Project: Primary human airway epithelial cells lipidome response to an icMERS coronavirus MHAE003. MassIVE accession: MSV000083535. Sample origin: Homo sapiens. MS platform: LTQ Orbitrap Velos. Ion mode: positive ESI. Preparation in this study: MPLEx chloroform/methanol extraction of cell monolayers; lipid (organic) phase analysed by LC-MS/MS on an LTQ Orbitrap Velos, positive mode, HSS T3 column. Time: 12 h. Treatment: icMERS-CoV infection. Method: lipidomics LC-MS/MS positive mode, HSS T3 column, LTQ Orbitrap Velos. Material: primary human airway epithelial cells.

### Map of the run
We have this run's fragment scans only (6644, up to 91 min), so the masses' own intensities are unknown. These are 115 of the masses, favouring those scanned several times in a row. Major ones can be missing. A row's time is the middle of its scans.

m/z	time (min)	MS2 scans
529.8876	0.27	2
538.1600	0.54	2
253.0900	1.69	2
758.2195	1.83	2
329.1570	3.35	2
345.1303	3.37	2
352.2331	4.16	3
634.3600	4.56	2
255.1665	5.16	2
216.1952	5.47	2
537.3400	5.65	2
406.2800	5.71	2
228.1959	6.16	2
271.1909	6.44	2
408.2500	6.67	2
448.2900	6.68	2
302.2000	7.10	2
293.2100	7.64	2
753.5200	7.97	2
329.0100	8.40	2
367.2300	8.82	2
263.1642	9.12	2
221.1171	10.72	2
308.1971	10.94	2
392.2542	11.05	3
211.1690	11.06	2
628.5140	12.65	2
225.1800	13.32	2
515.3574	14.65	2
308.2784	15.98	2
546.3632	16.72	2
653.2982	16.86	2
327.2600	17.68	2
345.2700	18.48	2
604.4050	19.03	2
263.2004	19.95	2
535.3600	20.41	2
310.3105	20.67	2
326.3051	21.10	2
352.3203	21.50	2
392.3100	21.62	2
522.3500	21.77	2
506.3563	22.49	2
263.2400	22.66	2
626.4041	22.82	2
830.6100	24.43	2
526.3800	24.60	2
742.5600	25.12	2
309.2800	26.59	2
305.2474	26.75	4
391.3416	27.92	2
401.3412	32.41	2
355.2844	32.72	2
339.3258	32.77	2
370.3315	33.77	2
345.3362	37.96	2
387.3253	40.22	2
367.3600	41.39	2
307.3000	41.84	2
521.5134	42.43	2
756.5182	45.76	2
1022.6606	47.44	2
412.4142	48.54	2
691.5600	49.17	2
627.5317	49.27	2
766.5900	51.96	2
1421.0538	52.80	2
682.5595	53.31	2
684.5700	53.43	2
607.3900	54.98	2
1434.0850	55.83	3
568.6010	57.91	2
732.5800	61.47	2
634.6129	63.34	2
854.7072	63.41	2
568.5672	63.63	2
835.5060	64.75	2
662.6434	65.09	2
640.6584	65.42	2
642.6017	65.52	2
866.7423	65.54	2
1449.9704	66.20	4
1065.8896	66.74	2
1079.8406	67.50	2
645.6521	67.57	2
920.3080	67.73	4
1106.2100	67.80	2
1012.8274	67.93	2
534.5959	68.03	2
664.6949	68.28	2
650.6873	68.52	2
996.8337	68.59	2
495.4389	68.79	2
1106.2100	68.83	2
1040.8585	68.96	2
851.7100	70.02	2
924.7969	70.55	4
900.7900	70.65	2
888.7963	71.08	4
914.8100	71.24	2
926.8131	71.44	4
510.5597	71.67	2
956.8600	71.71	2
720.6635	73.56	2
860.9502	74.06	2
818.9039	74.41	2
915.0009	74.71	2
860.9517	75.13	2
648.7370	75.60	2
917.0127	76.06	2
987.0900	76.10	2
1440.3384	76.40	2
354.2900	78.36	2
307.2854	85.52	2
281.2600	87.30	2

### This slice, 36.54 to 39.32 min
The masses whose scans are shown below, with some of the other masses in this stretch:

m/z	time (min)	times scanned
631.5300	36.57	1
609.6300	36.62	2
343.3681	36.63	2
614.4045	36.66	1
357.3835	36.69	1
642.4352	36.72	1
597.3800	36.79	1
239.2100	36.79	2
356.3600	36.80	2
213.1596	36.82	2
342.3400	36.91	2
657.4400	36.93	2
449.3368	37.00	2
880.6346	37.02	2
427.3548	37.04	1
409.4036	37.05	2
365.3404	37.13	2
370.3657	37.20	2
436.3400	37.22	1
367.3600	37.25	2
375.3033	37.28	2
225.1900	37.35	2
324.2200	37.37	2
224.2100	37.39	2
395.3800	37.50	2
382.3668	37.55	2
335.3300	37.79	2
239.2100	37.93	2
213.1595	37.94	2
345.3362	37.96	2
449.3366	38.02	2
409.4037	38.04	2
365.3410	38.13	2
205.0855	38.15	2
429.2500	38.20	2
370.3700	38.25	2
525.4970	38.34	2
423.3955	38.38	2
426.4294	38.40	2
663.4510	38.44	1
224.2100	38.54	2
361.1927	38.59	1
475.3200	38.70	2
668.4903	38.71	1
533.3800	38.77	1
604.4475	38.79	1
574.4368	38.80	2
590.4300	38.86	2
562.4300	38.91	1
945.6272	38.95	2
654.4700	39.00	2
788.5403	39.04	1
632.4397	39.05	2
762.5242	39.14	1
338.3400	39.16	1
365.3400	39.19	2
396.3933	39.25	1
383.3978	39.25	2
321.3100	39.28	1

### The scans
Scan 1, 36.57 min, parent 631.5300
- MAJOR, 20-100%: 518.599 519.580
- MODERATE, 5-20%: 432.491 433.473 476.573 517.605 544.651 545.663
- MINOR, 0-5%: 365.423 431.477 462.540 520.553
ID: Likely inorganic or metal-containing ion. (p = 0.65)

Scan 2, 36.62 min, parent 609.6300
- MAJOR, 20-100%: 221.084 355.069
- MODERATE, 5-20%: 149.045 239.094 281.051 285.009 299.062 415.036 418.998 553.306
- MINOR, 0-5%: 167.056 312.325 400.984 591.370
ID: Likely siloxane background ion. (p = 0.95)

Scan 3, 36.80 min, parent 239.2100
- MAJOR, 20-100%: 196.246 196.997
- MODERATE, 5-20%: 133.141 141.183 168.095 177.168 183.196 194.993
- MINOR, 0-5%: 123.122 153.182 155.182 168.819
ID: Composition C14H27N2O+; not identified further. This scan alone may not settle the call. Much of the strong signal is not assigned to this ion.

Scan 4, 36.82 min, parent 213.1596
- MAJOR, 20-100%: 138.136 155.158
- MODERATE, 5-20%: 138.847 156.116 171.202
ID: Tentative composition C11H21N2O2+.

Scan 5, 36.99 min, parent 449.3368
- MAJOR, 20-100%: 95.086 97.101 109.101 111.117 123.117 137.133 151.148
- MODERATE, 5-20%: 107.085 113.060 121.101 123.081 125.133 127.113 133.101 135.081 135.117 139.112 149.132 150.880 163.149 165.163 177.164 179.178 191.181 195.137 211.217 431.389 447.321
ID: Tentative formulas, best first: C26H45N2O4+ 0.68. The first would be C26H44N2O4 as [M+H]+. Under C26H45N2O4+: assigned product ions: 211.217 C13H27N2+, 195.137 C12H19O2+, 177.164 C13H21+, 165.163 C12H21+, 151.148 C11H19+, 149.132 C11H17+, 139.112 C9H15O+, 137.133 C10H17+, 135.117 C10H15+, 135.081 C9H11O+, 133.101 C10H13+, 125.133 C9H17+, 123.117 C9H15+, 123.081 C8H11O+, 121.101 C9H13+, 113.060 C6H9O2+, 111.117 C8H15+, 109.101 C8H13+, 107.085 C8H11+, 97.101 C7H13+, 95.086 C7H11+. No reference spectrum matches.

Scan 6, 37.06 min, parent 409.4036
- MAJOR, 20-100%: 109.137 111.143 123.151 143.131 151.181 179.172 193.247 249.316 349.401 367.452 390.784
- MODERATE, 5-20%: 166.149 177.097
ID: Composition C27H53O2+; not identified further. This scan alone may not settle the call. Much of the strong signal is not assigned to this ion.

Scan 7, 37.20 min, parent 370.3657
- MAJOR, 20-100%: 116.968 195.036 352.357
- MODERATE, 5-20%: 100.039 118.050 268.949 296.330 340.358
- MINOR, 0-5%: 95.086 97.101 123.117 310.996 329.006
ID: C23H48NO2+; most likely C23H47NO2 as [M+H]+. No structure assigned.

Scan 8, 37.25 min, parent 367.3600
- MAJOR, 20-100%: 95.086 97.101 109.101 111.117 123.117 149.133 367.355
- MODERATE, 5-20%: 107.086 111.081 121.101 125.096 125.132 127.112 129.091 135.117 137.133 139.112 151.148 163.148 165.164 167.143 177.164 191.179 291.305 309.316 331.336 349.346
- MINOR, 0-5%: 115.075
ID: Low-mass fragments fit 165.164 C12H21+, 163.148 C12H19+, 151.148 C11H19+, 149.133 C11H17+, 137.133 C10H17+, 135.117 C10H15+, 127.112 C8H15O+, 125.132 C9H17+, 123.117 C9H15+, 121.101 C9H13+, 111.117 C8H15+, 109.101 C8H13+, 107.086 C8H11+, 97.101 C7H13+, 95.086 C7H11+. No confident formula. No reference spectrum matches.

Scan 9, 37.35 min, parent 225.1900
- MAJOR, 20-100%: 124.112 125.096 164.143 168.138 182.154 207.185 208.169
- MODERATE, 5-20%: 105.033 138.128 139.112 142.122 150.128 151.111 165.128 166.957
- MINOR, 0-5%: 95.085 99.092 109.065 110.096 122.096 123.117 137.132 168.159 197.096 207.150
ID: No confident formula. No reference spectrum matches.

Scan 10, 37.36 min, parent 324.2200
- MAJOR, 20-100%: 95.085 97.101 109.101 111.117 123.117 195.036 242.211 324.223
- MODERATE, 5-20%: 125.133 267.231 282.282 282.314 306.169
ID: Low-mass fragments fit 125.133 C9H17+, 123.117 C9H15+, 111.117 C8H15+, 109.101 C8H13+, 97.101 C7H13+, 95.085 C7H11+. Tentative formulas, best first: C15H34NO4S+ 0.27. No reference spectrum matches.

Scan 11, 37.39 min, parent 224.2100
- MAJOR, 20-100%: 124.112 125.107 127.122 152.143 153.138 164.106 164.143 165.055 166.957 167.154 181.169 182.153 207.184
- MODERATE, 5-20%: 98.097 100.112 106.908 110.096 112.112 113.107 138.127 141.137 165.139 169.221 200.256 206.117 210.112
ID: Neutral losses: NH3 to 207.184. Low-mass fragments fit 167.154 C10H19N2+, 153.138 C9H17N2+, 152.143 C10H18N+, 138.127 C9H16N+, 127.122 C7H15N2+, 125.107 C7H13N2+, 112.112 C7H14N+, 110.096 C7H12N+, 100.112 C6H14N+. No confident formula. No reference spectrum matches.

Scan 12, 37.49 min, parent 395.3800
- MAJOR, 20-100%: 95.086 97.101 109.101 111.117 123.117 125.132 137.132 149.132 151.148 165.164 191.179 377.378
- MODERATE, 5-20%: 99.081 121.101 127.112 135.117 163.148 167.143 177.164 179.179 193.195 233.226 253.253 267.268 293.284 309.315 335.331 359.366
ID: Low-mass fragments fit 167.143 C11H19O+, 165.164 C12H21+, 163.148 C12H19+, 151.148 C11H19+, 149.132 C11H17+, 137.132 C10H17+, 135.117 C10H15+, 127.112 C8H15O+, 125.132 C9H17+, 123.117 C9H15+, 121.101 C9H13+, 111.117 C8H15+, 109.101 C8H13+, 99.081 C6H11O+, 97.101 C7H13+, 95.086 C7H11+. No confident formula. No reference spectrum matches.

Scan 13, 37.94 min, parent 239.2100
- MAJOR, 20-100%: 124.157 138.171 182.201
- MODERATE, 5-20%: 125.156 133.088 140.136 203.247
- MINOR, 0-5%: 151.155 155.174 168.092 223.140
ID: Composition C14H27N2O+; not identified further. This scan alone may not settle the call.

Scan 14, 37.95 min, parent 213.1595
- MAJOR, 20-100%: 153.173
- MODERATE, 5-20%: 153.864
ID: Tentative composition C11H21N2O2+. Much of the strong signal is not assigned to this ion.

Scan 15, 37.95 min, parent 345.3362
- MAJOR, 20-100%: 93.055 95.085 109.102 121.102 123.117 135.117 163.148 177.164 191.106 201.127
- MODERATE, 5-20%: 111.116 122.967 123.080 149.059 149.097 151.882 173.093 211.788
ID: Tentative composition C21H45O3+. This scan alone may not settle the call. (p = 0.70).
Annotated peaks: 93.055 C3H9O3+ | 95.085 C7H11+ | 109.102 C8H13+ | 111.116 C8H15+ | 121.102 C9H13+ | 123.117 C9H15+ | 135.117 C10H15+ | 163.148 C12H19+ | 177.164 C13H21+

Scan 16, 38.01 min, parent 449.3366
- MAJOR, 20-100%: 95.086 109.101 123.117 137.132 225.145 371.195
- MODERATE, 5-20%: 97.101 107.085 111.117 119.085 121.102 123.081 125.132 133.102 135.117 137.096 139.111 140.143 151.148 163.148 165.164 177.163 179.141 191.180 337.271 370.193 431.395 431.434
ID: Low-mass fragments fit 165.164 C12H21+, 163.148 C12H19+, 151.148 C11H19+, 140.143 C9H18N+, 137.132 C10H17+, 135.117 C10H15+, 125.132 C9H17+, 123.117 C9H15+, 121.102 C9H13+, 119.085 C9H11+, 111.117 C8H15+, 109.101 C8H13+, 107.085 C8H11+, 97.101 C7H13+, 95.086 C7H11+. No confident formula. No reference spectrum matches.

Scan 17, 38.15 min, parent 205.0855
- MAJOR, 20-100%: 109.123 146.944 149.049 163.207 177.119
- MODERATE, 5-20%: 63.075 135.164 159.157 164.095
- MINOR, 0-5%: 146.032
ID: Tentative composition C12H13O3+. This scan alone may not settle the call. Much of the strong signal is not assigned to this ion.

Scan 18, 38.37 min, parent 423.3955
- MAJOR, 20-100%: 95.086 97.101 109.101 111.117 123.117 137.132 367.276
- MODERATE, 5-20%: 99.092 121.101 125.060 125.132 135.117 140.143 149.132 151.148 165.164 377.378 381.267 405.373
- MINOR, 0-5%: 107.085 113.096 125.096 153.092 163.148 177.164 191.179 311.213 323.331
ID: Low-mass fragments fit 165.164 C12H21+, 151.148 C11H19+, 149.132 C11H17+, 140.143 C9H18N+, 137.132 C10H17+, 135.117 C10H15+, 125.132 C9H17+, 123.117 C9H15+, 121.101 C9H13+, 111.117 C8H15+, 109.101 C8H13+, 99.092 C5H11N2+, 97.101 C7H13+, 95.086 C7H11+. No confident formula. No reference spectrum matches.

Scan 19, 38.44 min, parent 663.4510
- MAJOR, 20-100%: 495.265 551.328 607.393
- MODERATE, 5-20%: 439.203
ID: Likely Tris(2,4-di-tert-butylphenyl)phosphate, CC(C)(C)c1ccc(OP(=O)(Oc2ccc(C(C)(C)C)cc2C(C)(C)C)Oc2ccc(C(C)(C)C)cc2C(C)(C)C)c(C(C)(C)C)c1 (C42H63O4P, [M+H]+). (p = 0.80). Class: Organic phosphoric acids and derivatives.
Annotated peaks: 439.203 C26H32O4P+ | 495.265 C30H40O4P+ | 551.328 C34H48O4P+ | 607.393 C38H56O4P+ (loss of C4H8)
Structure candidates for C42H63O4P [M+H]+, most likely first: Tris(2,4-di-tert-butylphenyl)phosphate, CC(C)(C)c1ccc(OP(=O)(Oc2ccc(C(C)(C)C)cc2C(C)(C)C)Oc2ccc(C(C)(C)C)cc2C(C)(C)C)c(C(C)(C)C)c1 0.80 | tris(3,5-ditert-butylphenyl) phosphate, CC(C)(C)c1cc(OP(=O)(Oc2cc(C(C)(C)C)cc(C(C)(C)C)c2)Oc2cc(C(C)(C)C)cc(C(C)(C)C)c2)cc(C(C)(C)C)c1 0.04 | something else 0.16

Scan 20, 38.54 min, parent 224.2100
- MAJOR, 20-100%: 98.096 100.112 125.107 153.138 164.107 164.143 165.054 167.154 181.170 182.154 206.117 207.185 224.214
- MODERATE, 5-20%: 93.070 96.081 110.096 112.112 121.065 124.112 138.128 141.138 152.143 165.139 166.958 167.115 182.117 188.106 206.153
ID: Neutral losses: NH3 to 207.185. Low-mass fragments fit 167.154 C10H19N2+, 164.143 C11H18N+, 153.138 C9H17N2+, 141.138 C8H17N2+, 138.128 C9H16N+, 124.112 C8H14N+, 110.096 C7H12N+, 100.112 C6H14N+, 93.070 C7H9+. No confident formula. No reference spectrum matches.

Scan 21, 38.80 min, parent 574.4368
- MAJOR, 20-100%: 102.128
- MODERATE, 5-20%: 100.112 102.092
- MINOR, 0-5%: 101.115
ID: Low-mass fragments fit 102.128 C6H16N+, 102.092 C5H12NO+, 100.112 C6H14N+. Tentative formulas, best first: C35H61NO3P+ 0.11. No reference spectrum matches.

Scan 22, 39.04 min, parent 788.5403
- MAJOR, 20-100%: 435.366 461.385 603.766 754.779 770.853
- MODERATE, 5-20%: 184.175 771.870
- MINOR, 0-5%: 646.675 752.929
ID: Tentative composition C42H79NO10P+. Much of the strong signal is not assigned to this ion.

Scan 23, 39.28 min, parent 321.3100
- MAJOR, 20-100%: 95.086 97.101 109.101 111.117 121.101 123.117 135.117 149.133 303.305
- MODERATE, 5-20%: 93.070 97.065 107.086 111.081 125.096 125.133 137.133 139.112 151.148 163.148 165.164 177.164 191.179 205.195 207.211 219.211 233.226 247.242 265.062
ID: Low-mass fragments fit 121.101 C9H13+, 111.117 C8H15+, 109.101 C8H13+, 107.086 C8H11+, 97.101 C7H13+, 97.065 C6H9O+, 95.086 C7H11+, 93.070 C7H9+. No confident formula. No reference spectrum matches.

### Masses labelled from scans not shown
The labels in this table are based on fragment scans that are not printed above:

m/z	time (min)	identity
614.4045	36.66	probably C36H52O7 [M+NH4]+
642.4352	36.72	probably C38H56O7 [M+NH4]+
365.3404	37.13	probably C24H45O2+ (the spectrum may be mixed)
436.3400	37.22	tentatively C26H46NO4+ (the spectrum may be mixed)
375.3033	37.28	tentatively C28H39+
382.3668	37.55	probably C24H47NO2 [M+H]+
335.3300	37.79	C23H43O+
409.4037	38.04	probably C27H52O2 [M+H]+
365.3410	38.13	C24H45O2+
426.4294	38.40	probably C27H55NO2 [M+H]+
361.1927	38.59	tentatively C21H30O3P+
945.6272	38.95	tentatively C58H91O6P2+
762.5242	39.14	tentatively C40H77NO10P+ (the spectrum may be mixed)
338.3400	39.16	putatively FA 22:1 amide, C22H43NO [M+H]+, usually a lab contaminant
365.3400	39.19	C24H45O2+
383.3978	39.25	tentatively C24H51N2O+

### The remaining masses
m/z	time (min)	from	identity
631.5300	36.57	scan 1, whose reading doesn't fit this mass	not assigned
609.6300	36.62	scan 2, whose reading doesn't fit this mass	not assigned
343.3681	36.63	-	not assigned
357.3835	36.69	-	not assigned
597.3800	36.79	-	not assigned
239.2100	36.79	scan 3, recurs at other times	probably C14H27N2O+ (the spectrum may be mixed) (perhaps background, or a peak's tail)
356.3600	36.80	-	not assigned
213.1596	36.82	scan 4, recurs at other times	tentatively C11H21N2O2+ (perhaps background, or a peak's tail)
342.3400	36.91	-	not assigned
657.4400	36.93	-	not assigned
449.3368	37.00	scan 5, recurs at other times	not assigned (perhaps background, or a peak's tail)
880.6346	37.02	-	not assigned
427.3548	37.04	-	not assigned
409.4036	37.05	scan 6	probably C27H53O2+ (the spectrum may be mixed)
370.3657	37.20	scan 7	probably C23H47NO2 [M+H]+
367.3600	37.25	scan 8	not assigned
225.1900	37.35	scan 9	not assigned
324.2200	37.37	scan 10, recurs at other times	not assigned (perhaps background, or a peak's tail)
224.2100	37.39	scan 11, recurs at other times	not assigned (perhaps background, or a peak's tail)
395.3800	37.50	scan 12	not assigned
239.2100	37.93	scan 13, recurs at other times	probably C14H27N2O+ (perhaps background, or a peak's tail)
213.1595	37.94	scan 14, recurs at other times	tentatively C11H21N2O2+ (the spectrum may be mixed) (perhaps background, or a peak's tail)
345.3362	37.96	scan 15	tentatively C21H45O3+
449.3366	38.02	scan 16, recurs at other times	not assigned (perhaps background, or a peak's tail)
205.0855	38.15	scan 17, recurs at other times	tentatively C12H13O3+ (the spectrum may be mixed) (perhaps background, or a peak's tail)
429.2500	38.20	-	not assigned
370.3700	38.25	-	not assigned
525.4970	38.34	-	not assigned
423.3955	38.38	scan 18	not assigned
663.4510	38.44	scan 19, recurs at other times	likely Tris(2,4-di-tert-butylphenyl)phosphate, C42H63O4P [M+H]+, usually a lab contaminant (perhaps background, or a peak's tail)
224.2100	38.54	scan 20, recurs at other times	not assigned (perhaps background, or a peak's tail)
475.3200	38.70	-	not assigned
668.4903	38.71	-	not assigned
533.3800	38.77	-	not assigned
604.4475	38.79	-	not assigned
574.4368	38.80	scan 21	not assigned
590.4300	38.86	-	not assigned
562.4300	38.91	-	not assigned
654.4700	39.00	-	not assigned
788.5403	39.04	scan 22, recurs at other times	tentatively C42H79NO10P+ (the spectrum may be mixed) (perhaps background, or a peak's tail)
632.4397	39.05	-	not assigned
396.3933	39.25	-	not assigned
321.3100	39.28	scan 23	not assigned